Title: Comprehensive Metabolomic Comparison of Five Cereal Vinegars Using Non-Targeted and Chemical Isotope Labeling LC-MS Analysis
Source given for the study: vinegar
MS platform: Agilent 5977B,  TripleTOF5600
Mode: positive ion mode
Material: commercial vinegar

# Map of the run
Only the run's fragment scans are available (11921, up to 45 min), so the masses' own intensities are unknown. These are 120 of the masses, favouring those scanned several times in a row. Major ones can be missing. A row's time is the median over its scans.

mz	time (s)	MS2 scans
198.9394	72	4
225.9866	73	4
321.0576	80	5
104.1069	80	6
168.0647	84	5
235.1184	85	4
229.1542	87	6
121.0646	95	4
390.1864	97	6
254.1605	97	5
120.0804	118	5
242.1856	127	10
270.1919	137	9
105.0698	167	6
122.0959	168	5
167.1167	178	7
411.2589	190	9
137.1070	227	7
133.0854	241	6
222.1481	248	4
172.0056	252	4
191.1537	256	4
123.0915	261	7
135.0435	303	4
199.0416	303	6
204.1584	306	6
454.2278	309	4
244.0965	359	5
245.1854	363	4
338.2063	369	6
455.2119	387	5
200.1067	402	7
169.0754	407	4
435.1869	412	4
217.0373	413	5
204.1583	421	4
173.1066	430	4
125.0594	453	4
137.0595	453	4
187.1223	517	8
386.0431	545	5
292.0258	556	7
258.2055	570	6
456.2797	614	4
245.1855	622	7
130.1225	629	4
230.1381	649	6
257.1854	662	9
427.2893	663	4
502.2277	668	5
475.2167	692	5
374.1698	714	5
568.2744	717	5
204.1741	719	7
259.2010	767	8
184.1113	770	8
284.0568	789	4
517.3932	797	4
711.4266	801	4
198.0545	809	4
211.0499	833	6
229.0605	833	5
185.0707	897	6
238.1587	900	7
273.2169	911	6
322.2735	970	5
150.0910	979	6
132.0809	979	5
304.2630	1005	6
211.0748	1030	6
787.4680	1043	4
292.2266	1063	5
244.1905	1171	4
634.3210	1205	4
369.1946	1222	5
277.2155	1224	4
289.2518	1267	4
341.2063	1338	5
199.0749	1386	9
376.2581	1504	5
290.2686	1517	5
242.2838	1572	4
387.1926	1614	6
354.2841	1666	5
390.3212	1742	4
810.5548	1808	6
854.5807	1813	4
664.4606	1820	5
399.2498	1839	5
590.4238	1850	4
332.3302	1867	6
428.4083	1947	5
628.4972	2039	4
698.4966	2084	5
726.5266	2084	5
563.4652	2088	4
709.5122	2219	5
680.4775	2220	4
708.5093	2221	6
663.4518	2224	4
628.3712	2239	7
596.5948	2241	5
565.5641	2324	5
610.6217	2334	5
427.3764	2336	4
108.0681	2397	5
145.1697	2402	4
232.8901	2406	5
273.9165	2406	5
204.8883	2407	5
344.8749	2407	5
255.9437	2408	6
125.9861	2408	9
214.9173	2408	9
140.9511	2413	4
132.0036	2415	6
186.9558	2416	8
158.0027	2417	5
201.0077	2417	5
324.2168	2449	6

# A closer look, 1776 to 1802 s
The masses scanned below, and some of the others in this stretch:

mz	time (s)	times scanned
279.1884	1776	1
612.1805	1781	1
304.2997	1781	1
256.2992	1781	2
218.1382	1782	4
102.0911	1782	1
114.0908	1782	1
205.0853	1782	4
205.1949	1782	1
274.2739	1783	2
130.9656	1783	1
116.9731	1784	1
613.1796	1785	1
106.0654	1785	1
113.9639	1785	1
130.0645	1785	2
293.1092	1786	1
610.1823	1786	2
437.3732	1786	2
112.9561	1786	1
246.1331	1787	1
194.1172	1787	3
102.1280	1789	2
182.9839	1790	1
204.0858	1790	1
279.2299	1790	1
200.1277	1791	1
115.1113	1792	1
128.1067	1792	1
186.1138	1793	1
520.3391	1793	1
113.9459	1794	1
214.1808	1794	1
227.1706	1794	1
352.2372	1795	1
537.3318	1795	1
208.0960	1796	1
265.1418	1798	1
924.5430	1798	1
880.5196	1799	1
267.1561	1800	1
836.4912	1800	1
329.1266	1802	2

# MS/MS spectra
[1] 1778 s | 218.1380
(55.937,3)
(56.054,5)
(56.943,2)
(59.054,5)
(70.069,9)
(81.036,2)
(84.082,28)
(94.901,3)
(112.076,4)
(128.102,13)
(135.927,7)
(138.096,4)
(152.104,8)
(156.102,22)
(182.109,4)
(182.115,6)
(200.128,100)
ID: Tentative composition C10H20NO4+. Another ion of the same compound would help confirm this. Confidence 0.85.
Peak formulas, by exact mass:
  m/z 200.128 C10H18NO3+
  m/z 156.102 C8H14NO2+
  m/z 84.082 C5H10N+

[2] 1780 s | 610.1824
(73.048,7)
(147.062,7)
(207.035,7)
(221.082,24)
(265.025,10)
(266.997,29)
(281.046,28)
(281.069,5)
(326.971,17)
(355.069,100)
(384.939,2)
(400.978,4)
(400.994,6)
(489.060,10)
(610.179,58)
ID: Reads as siloxane background ion. This scan alone may not settle the call. Confidence 0.93.

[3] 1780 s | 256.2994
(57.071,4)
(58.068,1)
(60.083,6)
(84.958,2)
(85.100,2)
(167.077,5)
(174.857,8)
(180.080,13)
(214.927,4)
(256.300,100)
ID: Tentative composition C17H38N+.

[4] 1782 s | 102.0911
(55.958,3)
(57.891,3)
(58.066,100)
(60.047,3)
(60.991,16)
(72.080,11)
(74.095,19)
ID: Tentative composition C5H12NO+. Confidence 0.67.
Peak formulas, by exact mass:
  m/z 72.080 C4H10N+
  m/z 58.066 C3H8N+

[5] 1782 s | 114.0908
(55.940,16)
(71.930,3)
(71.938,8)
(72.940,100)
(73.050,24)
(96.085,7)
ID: Ion formula C6H12NO+; adduct and structure open. Another ion of the same compound would help confirm this. Some main peaks are unassigned, so the spectrum may be mixed.

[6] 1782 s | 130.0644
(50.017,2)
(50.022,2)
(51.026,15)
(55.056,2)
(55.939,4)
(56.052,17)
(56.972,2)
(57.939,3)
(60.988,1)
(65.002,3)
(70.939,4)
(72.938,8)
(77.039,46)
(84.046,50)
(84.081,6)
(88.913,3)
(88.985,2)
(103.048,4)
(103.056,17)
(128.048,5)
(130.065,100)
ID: Tentative composition C9H8N+. This spectrum alone may not be enough to confirm it.

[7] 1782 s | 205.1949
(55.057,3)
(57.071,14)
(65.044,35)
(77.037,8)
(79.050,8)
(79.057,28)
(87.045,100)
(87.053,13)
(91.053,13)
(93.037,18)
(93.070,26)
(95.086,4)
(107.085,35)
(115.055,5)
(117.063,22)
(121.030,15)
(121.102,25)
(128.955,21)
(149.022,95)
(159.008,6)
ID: Ion formula C15H25+; adduct and structure open. Some main peaks are unassigned, so the spectrum may be mixed.

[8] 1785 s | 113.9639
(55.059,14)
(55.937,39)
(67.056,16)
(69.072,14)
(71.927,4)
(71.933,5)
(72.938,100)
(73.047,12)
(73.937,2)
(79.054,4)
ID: Reads as inorganic or metal-containing ion. Confidence 0.80.

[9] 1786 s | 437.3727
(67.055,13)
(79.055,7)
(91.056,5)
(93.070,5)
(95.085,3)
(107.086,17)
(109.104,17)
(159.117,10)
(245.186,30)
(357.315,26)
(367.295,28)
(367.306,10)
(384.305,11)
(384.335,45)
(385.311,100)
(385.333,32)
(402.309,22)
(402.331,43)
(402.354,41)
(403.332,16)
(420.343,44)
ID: Small ions: 159.117 C12H15+, 107.086 C8H11+, 93.070 C7H9+, 79.055 C6H7+, 67.055 C5H7+.

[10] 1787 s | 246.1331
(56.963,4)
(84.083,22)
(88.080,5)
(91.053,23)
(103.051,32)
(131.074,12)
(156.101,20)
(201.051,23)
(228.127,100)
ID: Tentative composition C11H20NO5+. This spectrum alone may not be enough to confirm it.

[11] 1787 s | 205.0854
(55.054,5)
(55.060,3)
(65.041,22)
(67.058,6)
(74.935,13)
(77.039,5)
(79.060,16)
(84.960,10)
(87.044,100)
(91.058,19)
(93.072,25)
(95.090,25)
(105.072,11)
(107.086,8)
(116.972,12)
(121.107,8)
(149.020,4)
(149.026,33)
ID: Ion formula C12H13O3+; adduct and structure open. This scan alone may not settle the call. Some main peaks are unassigned, so the spectrum may be mixed.

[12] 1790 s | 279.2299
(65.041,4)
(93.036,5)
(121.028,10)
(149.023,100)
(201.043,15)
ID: Tentative composition C16H32NaO2+. Another ion of the same compound would help confirm this. Some main peaks are unassigned, so the spectrum may be mixed.

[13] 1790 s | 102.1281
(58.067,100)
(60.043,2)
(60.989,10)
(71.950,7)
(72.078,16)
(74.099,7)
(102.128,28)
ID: Tentative composition C6H16N+. This scan alone may not settle the call. Some main peaks are unassigned, so the spectrum may be mixed.

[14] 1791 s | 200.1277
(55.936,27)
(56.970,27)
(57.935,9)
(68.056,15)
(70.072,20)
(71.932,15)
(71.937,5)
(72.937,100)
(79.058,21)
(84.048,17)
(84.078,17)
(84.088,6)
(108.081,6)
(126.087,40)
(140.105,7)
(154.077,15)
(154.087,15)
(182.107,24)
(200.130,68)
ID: Precursor loses C2H6O to 154.087. Small ions: 154.087 C8H12NO2+, 108.081 C7H10N+.

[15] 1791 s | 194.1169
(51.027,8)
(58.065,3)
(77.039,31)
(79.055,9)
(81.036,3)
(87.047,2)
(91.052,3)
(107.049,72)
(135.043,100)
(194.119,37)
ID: Ion formula C11H16NO2+; adduct and structure open. Confidence 1.00.
Peak formulas, by exact mass:
  m/z 194.119 C11H16NO2+ precursor
  m/z 135.043 C8H7O2+
  m/z 107.049 C7H7O+
  m/z 79.055 C6H7+
  m/z 77.039 C6H5+

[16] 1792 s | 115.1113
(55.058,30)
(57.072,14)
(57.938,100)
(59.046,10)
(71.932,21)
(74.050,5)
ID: C7H15O+; most likely C7H14O as [M+H]+. No structure assigned. Some main peaks are unassigned, so the spectrum may be mixed.

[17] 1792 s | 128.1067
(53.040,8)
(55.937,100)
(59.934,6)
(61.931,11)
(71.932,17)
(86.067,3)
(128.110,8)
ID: Ion formula C7H14NO+; adduct and structure open. Some main peaks are unassigned, so the spectrum may be mixed.

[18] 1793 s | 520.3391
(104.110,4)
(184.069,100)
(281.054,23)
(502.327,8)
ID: Ion formula C26H51NO7P+; adduct and structure open.

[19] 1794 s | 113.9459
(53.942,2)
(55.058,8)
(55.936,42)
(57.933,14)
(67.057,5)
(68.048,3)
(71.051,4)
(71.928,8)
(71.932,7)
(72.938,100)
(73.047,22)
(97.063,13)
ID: Reads as inorganic or metal-containing ion. Confidence 0.80.

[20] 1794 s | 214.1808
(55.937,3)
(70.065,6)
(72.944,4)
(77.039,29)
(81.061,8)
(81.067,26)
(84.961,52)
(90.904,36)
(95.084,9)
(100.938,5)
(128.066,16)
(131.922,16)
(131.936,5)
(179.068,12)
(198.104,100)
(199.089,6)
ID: Small ions: 70.065 C4H8N+.

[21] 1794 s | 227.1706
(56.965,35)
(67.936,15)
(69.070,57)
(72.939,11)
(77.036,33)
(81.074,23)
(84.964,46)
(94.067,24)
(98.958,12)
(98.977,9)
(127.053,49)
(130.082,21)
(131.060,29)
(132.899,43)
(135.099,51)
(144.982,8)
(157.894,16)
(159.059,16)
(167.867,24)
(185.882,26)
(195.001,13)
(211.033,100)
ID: Unknown.

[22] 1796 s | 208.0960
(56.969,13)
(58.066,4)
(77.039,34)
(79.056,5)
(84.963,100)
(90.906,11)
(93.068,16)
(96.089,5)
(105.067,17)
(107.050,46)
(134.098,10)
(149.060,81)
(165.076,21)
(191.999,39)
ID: Tentative composition C11H14NO3+.

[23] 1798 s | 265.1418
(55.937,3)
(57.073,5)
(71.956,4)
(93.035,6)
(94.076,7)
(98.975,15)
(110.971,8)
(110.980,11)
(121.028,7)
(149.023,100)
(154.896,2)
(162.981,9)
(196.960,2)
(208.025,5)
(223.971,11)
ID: Tentative formulas, best first: C15H21O4+, score 0.13.

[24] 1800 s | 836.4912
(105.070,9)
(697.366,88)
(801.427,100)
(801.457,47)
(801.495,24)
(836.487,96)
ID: Precursor loses H2O + NH3 to 801.457. Small ions: 105.070 C8H9+.

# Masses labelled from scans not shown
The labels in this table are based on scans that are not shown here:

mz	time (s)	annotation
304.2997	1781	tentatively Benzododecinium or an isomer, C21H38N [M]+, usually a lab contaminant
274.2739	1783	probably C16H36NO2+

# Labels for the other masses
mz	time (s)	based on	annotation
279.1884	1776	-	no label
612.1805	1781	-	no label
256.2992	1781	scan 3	tentatively C17H38N+
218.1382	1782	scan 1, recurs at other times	tentatively C10H20NO4+ (perhaps background, or a peak's tail)
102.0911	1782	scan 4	tentatively C5H12NO+
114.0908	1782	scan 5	probably C6H12NO+ (the spectrum may be mixed)
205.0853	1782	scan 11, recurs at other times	probably C12H13O3+ (the spectrum may be mixed) (perhaps background, or a peak's tail)
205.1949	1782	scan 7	probably C15H25+ (the spectrum may be mixed)
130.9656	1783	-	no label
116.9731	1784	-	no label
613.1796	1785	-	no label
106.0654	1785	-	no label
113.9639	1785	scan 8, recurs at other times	probably an inorganic or metal-containing ion (perhaps background, or a peak's tail)
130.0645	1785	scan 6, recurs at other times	tentatively C9H8N+ (perhaps background, or a peak's tail)
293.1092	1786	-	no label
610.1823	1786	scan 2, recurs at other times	probably a siloxane background ion (perhaps background, or a peak's tail)
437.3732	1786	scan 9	no label
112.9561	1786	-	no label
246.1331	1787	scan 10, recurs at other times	tentatively C11H20NO5+ (perhaps background, or a peak's tail)
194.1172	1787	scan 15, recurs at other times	C11H16NO2+ (perhaps background, or a peak's tail)
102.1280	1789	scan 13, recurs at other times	tentatively C6H16N+ (the spectrum may be mixed) (perhaps background, or a peak's tail)
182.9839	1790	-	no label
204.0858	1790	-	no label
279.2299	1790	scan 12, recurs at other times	tentatively C16H32NaO2+ (the spectrum may be mixed) (perhaps background, or a peak's tail)
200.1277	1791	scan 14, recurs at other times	no label (perhaps background, or a peak's tail)
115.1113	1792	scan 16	probably C7H14O [M+H]+ (the spectrum may be mixed)
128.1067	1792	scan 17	probably C7H14NO+ (the spectrum may be mixed)
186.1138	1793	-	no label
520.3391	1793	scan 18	probably C26H51NO7P+
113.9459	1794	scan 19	probably an inorganic or metal-containing ion
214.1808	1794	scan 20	no label
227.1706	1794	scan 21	no label
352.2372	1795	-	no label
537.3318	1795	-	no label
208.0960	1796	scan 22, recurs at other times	tentatively C11H14NO3+ (perhaps background, or a peak's tail)
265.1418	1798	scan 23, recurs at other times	no label (perhaps background, or a peak's tail)
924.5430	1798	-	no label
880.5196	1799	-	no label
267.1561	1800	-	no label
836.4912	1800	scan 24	no label
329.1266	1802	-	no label